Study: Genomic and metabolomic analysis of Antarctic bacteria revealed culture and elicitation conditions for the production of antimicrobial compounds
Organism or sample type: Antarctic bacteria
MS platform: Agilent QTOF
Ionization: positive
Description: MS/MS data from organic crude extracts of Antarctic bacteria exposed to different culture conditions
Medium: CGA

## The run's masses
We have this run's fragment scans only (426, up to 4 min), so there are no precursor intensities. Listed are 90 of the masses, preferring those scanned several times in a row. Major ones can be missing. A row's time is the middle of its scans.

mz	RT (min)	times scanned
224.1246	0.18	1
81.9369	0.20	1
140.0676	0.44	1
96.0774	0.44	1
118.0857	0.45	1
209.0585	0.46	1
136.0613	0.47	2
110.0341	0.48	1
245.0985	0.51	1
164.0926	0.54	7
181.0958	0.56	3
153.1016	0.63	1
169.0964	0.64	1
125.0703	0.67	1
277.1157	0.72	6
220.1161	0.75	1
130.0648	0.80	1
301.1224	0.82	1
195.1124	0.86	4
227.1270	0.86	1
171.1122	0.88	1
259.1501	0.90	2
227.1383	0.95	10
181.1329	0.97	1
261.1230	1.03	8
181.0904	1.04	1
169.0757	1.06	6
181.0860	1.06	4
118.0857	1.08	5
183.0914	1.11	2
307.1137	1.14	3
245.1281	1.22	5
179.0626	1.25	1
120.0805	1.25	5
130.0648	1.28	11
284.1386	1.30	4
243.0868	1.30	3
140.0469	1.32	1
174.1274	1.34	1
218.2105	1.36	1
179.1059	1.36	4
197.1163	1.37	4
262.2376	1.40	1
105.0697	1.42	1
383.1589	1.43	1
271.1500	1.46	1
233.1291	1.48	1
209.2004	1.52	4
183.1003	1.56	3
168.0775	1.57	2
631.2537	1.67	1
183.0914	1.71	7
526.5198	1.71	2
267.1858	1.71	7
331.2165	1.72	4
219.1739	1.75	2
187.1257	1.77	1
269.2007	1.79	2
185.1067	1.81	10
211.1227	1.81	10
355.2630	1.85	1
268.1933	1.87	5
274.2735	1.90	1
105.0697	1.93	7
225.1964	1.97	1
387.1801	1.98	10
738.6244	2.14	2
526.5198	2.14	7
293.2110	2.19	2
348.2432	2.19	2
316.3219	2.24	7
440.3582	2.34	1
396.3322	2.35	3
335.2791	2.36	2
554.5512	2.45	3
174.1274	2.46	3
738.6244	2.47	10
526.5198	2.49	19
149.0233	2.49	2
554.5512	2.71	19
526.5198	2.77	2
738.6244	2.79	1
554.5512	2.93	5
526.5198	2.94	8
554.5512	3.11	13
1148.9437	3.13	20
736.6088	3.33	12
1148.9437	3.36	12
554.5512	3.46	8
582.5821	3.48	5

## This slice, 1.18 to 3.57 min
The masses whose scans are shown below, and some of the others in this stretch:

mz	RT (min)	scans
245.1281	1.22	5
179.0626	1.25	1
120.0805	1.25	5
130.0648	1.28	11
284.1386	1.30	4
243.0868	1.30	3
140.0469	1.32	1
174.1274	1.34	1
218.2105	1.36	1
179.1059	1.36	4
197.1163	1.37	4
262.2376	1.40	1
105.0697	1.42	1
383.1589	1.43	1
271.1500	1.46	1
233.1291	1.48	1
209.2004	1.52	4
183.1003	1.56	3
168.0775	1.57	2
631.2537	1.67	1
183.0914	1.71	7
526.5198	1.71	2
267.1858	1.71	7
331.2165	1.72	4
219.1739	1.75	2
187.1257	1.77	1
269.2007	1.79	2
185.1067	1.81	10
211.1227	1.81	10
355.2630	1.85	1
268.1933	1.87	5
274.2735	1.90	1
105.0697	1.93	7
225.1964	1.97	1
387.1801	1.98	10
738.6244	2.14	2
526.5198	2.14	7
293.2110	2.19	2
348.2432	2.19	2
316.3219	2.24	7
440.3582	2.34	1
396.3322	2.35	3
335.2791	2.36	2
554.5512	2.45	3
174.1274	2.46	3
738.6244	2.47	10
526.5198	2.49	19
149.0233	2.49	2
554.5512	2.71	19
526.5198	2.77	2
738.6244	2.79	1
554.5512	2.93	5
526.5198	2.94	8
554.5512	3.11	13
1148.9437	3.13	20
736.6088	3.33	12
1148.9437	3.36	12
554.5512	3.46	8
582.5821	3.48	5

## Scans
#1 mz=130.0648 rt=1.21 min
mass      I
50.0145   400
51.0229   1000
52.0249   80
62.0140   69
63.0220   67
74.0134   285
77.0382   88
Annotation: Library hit: Quinoline; C9H7N; [M+H]+; c1ccc2ncccc2c1.
Peak assignments:
  51.0229 C4H3+ (C5H5N lost)
  63.0220 C5H3+ (C4H5N lost)
  77.0382 C6H5+ phenyl

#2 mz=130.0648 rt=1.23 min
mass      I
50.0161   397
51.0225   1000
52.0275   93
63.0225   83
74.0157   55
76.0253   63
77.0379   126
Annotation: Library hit: Quinoline; C9H7N; [M+H]+; c1cccc2ncccc12.
Peak assignments:
  51.0225 C4H3+ (C5H5N lost)
  63.0225 C5H3+ (C4H5N lost)
  77.0379 C6H5+ phenyl

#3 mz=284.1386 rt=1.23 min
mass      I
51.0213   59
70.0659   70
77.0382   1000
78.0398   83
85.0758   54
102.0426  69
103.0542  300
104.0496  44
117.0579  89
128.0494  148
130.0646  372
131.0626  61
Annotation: [M+H]+ of C16H17N3O2. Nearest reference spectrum cyclo(L-Trp-L-Pro), O=C1NC(Cc2c[nH]c3ccccc23)C(=O)N2CCCC12; the fit is partial, so an isomer is as likely.
Peak assignments:
  51.0213 C4H3+
  70.0659 C4H8N+
  77.0382 C6H5+
  103.0542 C8H7+
  128.0494 C9H6N+
  130.0646 C9H8N+

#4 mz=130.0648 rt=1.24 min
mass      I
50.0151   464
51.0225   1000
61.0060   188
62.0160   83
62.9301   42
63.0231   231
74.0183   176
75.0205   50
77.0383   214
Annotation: [M+H]+ of Quinoline (C9H7N); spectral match. c1cccc2cccnc12.
Peak assignments:
  51.0225 C4H3+ (C5H5N lost)
  63.0231 C5H3+ (C4H5N lost)
  77.0383 C6H5+ phenyl

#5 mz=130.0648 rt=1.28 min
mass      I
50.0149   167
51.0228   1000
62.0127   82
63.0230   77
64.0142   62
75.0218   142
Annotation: Formula C9H7N, ion [M+H]+. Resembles Quinoline (c1ccc2ncccc2c1) but not peak for peak; possibly an isomer.
Peak assignments:
  51.0228 C4H3+ (C5H5N lost)
  63.0230 C5H3+ (C4H5N lost)

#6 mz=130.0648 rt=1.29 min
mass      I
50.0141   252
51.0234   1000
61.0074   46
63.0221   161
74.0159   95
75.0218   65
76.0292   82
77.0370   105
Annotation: Neutral formula C9H7N ([M+H]+); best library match Quinoline, SMILES c1ccc2ccccc2n1.
Peak assignments:
  51.0234 C4H3+ (C5H5N lost)
  63.0221 C5H3+ (C4H5N lost)
  77.0370 C6H5+ phenyl

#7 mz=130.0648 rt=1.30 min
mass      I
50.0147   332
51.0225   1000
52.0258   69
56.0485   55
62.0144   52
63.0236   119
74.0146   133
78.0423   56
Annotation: C9H7N, seen as [M+H]+. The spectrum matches Quinoline, c1ccc2ncccc2c1 (MSI level 2). Regioisomers cannot be ruled out by MS2.
Peak assignments:
  51.0225 C4H3+ (C5H5N lost)
  63.0236 C5H3+ (C4H5N lost)

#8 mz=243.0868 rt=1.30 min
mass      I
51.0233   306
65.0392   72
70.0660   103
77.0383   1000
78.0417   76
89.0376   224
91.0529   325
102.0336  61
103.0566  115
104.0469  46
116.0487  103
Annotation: C12H10N4O2, [M+H]+: lumichrome or an isomer (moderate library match). Cc1cc2nc3[nH]c(=O)[nH]c(=O)c3nc2cc1C.
Peak assignments:
  51.0233 C4H3+
  65.0392 C5H5+
  77.0383 C6H5+
  89.0376 C7H5+
  91.0529 C7H7+
  102.0336 C7H4N+
  116.0487 C8H6N+

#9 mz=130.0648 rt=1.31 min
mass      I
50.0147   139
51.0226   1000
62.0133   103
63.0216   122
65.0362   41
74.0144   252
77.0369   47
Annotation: C9H7N, seen as [M+H]+. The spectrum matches Quinoline, c1ccc2ncccc2c1 (MSI level 2).
Peak assignments:
  51.0226 C4H3+ (C5H5N lost)
  63.0216 C5H3+ (C4H5N lost)
  77.0369 C6H5+ phenyl

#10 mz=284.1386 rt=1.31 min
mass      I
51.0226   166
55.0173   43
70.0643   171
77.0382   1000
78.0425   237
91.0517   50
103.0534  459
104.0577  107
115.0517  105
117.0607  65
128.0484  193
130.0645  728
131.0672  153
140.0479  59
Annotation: Formula C16H17N3O2, ion [M+H]+. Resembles cyclo(L-Trp-L-Pro) (O=C1C(Cc2c[nH]c3ccccc23)NC(=O)C2CCCN12) but not peak for peak; possibly an isomer.
Peak assignments:
  51.0226 C4H3+
  70.0643 C4H8N+
  77.0382 C6H5+
  103.0534 C8H7+
  128.0484 C9H6N+
  130.0645 C9H8N+

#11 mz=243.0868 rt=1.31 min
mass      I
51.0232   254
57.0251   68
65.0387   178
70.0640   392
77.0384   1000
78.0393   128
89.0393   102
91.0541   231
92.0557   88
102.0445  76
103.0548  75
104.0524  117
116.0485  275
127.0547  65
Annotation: Tentative: lumichrome (C12H10N4O2, [M+H]+), c12nc3cc(C)c(C)cc3nc1[nH]c(=O)[nH]c2=O, or a close isomer.
Peak assignments:
  51.0232 C4H3+
  65.0387 C5H5+
  77.0384 C6H5+
  89.0393 C7H5+
  91.0541 C7H7+
  103.0548 C8H7+
  116.0485 C8H6N+

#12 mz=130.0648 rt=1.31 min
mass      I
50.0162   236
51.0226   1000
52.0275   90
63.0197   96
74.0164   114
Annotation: Putatively Quinoline (C9H7N, [M+H]+): c1cccc2ncccc12 Isomers are not excluded.
Peak assignments:
  51.0226 C4H3+ (C5H5N lost)

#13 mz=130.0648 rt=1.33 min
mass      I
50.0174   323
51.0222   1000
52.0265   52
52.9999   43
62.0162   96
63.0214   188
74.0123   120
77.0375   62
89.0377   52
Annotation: Putatively Quinoline (C9H7N, [M+H]+): c1ccc2ncccc2c1.
Peak assignments:
  51.0222 C4H3+ (C5H5N lost)
  63.0214 C5H3+ (C4H5N lost)
  77.0375 C6H5+ phenyl

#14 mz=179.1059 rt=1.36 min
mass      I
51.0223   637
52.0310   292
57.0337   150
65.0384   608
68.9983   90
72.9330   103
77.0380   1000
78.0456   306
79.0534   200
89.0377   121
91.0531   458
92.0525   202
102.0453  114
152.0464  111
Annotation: Ion formula C11H15O2+; adduct and structure open.
Peak assignments:
  51.0223 C4H3+
  57.0337 C3H5O+
  65.0384 C5H5+
  68.9983 C3HO2+
  77.0380 C6H5+
  79.0534 C6H7+
  89.0377 C7H5+ (C4H10O2 lost)
  91.0531 C7H7+ (C4H8O2 lost)

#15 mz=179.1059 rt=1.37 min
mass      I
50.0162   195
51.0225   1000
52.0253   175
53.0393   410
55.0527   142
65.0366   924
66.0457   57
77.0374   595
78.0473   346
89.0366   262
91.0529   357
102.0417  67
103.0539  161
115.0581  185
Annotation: Ion formula C11H15O2+; adduct and structure open.
Peak assignments:
  51.0225 C4H3+
  53.0393 C4H5+
  55.0527 C4H7+
  77.0374 C6H5+
  91.0529 C7H7+ (C4H8O2 lost)
  103.0539 C8H7+ (C3H8O2 lost)

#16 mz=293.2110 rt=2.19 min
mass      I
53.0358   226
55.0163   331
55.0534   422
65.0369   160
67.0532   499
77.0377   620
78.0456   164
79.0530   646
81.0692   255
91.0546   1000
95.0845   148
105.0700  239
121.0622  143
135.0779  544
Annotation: C18H29O3+; most likely C18H28O3 as [M+H]+. No structure assigned.
Peak assignments:
  55.0163 C3H3O+
  55.0534 C4H7+
  65.0369 C5H5+
  67.0532 C5H7+
  77.0377 C6H5+
  79.0530 C6H7+
  81.0692 C6H9+
  91.0546 C7H7+
  95.0845 C7H11+
  105.0700 C8H9+

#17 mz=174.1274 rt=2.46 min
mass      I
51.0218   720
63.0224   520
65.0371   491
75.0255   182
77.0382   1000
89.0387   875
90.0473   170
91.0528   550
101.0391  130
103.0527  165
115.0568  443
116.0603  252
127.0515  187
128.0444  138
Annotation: Ion formula C12H16N+; adduct and structure open.
Peak assignments:
  51.0218 C4H3+
  63.0224 C5H3+
  65.0371 C5H5+
  77.0382 C6H5+ (C6H11N lost)
  89.0387 C7H5+ (C5H11N lost)
  91.0528 C7H7+ (C5H9N lost)
  101.0391 C8H5+ (C4H11N lost)
  103.0527 C8H7+ (C4H9N lost)

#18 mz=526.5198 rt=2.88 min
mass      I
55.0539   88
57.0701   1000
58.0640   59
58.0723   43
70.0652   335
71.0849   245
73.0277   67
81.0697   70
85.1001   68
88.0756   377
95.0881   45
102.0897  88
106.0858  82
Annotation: Ion formula C33H68NO3+; adduct and structure open.
Peak assignments:
  55.0539 C4H7+
  57.0701 C4H9+
  71.0849 C5H11+
  73.0277 C3H5O2+
  81.0697 C6H9+
  85.1001 C6H13+

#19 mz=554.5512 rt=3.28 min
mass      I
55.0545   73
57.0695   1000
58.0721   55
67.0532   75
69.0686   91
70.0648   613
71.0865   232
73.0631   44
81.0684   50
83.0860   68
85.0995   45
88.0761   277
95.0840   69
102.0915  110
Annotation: Best ion formula, uncertain: C35H72NO3+.
Peak assignments:
  55.0545 C4H7+
  57.0695 C4H9+
  67.0532 C5H7+
  69.0686 C5H9+
  71.0865 C5H11+
  73.0631 C4H9O+
  81.0684 C6H9+
  83.0860 C6H11+
  85.0995 C6H13+
  95.0840 C7H11+

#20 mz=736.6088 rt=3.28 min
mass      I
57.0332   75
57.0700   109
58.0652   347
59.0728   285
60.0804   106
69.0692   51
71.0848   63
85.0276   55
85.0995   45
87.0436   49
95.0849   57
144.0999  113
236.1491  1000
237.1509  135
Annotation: [M+H]+ of DGTS 34:2, C44H81NO7 (rule-based lipid annotation).
Peak assignments:
  57.0332 C3H5O+
  57.0700 C4H9+
  58.0652 C3H8N+
  69.0692 C5H9+
  71.0848 C5H11+
  85.0276 C4H5O2+
  85.0995 C6H13+
  87.0436 C4H7O2+
  95.0849 C7H11+
  144.0999 C7H14NO2+
  236.1491 C10H22NO5+

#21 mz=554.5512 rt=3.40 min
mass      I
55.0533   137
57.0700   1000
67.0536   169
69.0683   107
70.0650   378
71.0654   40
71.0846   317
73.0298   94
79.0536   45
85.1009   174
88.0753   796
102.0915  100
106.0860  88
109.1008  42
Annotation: Best ion formula, uncertain: C35H72NO3+.
Peak assignments:
  55.0533 C4H7+
  57.0700 C4H9+
  67.0536 C5H7+
  69.0683 C5H9+
  71.0846 C5H11+
  79.0536 C6H7+
  85.1009 C6H13+
  109.1008 C8H13+

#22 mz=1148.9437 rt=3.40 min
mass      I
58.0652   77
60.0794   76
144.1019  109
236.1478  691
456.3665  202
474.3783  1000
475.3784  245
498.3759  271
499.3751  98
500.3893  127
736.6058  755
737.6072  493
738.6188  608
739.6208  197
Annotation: Fragments with one fitting formula: 60.0794 C3H10N+, 58.0652 C3H8N+. No formula scored well. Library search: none.

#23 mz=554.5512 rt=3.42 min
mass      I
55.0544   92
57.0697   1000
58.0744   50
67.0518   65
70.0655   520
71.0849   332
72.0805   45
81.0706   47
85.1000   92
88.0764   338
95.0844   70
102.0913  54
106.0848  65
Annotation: Best ion formula, uncertain: C35H72NO3+.
Peak assignments:
  55.0544 C4H7+
  57.0697 C4H9+
  71.0849 C5H11+
  81.0706 C6H9+
  85.1000 C6H13+
  95.0844 C7H11+

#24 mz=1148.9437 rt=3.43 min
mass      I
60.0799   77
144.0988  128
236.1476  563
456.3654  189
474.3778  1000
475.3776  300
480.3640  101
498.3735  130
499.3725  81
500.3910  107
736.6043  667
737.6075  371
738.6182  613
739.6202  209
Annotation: Fragments with one fitting formula: 60.0799 C3H10N+. No formula scored well. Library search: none.

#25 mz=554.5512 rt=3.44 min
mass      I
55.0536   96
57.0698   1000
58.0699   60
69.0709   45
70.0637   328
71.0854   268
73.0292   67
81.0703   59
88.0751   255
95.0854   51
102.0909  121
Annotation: Best ion formula, uncertain: C35H72NO3+.
Peak assignments:
  55.0536 C4H7+
  57.0698 C4H9+
  69.0709 C5H9+
  71.0854 C5H11+
  73.0292 C3H5O2+
  81.0703 C6H9+
  95.0854 C7H11+

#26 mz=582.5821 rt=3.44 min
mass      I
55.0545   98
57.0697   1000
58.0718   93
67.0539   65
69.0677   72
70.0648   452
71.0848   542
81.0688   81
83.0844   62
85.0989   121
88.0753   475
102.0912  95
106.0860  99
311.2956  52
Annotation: Ranked ion formulas (unconfirmed): C37H76NO3+ 0.64. The first would be C37H75NO3 as [M+H]+. If C37H76NO3+: assigned ions: 311.2956 C20H39O2+, 106.0860 C4H12NO2+, 102.0912 C5H12NO+, 88.0753 C4H10NO+, 83.0844 C6H11+, 81.0688 C6H9+, 71.0848 C5H11+, 70.0648 C4H8N+, 67.0539 C5H7+, 57.0697 C4H9+, 55.0545 C4H7+. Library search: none.

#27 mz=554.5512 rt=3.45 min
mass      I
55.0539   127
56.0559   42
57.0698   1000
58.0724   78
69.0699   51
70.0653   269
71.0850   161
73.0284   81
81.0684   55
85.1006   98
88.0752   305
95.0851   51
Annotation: Best ion formula, uncertain: C35H72NO3+.
Peak assignments:
  55.0539 C4H7+
  57.0698 C4H9+
  69.0699 C5H9+
  71.0850 C5H11+
  73.0284 C3H5O2+
  81.0684 C6H9+
  85.1006 C6H13+
  95.0851 C7H11+

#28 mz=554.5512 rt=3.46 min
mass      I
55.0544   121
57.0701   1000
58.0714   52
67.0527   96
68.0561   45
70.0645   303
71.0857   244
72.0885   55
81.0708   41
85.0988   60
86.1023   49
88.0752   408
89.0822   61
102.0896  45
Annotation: Best ion formula, uncertain: C35H72NO3+.
Peak assignments:
  55.0544 C4H7+
  57.0701 C4H9+
  67.0527 C5H7+
  71.0857 C5H11+
  81.0708 C6H9+

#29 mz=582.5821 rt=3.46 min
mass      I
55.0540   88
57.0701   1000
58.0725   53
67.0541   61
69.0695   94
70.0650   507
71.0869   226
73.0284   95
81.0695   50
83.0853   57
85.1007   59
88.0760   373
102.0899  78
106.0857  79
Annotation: Ranked ion formulas (unconfirmed): C37H76NO3+ 0.62. The first would be C37H75NO3 as [M+H]+. If C37H76NO3+: fragments: 106.0857 C4H12NO2+, 102.0899 C5H12NO+, 88.0760 C4H10NO+, 85.1007 C6H13+, 83.0853 C6H11+, 81.0695 C6H9+, 73.0284 C3H5O2+, 71.0869 C5H11+, 70.0650 C4H8N+, 69.0695 C5H9+, 67.0541 C5H7+, 57.0701 C4H9+, 55.0540 C4H7+. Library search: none.

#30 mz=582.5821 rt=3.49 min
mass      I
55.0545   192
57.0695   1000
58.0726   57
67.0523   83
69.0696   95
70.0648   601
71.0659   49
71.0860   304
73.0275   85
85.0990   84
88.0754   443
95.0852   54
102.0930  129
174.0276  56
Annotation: Fragments with one fitting formula: 88.0754 C4H10NO+, 73.0275 C3H5O2+, 71.0860 C5H11+, 70.0648 C4H8N+, 69.0696 C5H9+, 57.0695 C4H9+, 55.0545 C4H7+. Often a marker: 70.0648 (proline immonium); isomers are possible. Ranked ion formulas (unconfirmed): C37H76NO3+ 0.36. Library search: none.

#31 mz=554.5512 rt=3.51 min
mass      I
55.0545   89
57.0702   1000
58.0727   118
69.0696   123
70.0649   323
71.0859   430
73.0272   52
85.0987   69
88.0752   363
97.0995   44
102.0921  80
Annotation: Best ion formula, uncertain: C35H72NO3+.
Peak assignments:
  55.0545 C4H7+
  57.0702 C4H9+
  69.0696 C5H9+
  71.0859 C5H11+
  73.0272 C3H5O2+
  97.0995 C7H13+

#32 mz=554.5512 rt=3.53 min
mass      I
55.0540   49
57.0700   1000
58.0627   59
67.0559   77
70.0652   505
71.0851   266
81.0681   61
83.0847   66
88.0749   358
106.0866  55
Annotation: Best ion formula, uncertain: C35H72NO3+.
Peak assignments:
  55.0540 C4H7+
  57.0700 C4H9+
  71.0851 C5H11+
  81.0681 C6H9+
  83.0847 C6H11+

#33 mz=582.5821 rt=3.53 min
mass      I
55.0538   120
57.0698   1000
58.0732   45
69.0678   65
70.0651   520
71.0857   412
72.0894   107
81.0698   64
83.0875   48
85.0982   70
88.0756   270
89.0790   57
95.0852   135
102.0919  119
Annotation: Ranked ion formulas (unconfirmed): C37H76NO3+ 0.63. The first would be C37H75NO3 as [M+H]+. If C37H76NO3+: fragment formulas: 102.0919 C5H12NO+, 95.0852 C7H11+, 88.0756 C4H10NO+, 81.0698 C6H9+, 71.0857 C5H11+, 70.0651 C4H8N+, 57.0698 C4H9+, 55.0538 C4H7+. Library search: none.

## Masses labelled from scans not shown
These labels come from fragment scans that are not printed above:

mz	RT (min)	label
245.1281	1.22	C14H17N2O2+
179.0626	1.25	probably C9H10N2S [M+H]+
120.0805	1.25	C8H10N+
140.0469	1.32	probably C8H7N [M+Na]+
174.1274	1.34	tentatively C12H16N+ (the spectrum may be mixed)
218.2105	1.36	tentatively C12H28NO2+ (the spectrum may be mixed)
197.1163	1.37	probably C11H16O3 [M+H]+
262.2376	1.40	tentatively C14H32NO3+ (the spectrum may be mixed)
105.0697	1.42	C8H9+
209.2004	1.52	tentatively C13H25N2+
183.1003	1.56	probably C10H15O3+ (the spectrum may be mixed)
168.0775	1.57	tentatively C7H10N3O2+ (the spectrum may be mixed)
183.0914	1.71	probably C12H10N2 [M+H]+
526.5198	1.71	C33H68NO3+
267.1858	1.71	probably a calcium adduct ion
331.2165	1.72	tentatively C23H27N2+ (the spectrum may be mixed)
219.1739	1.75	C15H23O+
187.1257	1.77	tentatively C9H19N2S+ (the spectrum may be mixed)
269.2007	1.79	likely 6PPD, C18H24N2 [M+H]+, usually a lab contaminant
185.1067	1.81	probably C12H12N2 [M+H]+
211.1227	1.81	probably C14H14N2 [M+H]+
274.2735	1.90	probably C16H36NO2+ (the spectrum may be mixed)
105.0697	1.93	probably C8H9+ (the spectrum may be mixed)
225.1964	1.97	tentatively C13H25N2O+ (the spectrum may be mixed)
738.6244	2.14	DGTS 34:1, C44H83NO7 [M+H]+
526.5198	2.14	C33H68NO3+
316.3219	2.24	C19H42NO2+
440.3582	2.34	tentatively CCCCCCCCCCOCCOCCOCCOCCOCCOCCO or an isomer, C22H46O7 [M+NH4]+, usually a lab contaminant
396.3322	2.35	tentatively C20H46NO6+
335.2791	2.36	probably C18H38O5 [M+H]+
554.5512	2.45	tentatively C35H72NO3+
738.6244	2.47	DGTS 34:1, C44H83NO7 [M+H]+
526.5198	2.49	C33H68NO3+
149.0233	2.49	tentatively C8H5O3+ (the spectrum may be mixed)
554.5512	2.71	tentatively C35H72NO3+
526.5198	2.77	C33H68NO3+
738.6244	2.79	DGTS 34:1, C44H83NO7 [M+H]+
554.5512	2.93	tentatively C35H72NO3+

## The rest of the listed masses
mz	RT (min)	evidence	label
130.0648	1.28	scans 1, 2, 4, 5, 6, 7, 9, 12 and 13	putatively Quinoline, C9H7N [M+H]+
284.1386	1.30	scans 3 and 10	tentatively cyclo(L-Trp-L-Pro) or an isomer, C16H17N3O2 [M+H]+
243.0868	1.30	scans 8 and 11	tentatively lumichrome or an isomer, C12H10N4O2 [M+H]+
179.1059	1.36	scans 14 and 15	C11H15O2+
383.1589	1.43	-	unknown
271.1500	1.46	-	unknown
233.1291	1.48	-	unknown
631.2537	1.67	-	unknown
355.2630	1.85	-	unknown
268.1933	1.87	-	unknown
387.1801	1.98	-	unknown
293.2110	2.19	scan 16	probably C18H28O3 [M+H]+
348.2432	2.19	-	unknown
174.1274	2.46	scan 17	C12H16N+
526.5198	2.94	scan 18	C33H68NO3+
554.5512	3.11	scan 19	tentatively C35H72NO3+
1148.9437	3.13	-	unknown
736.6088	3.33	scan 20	DGTS 34:2, C44H81NO7 [M+H]+
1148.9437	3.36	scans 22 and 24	unknown
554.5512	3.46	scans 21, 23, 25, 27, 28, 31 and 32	tentatively C35H72NO3+
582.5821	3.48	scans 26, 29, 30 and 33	unknown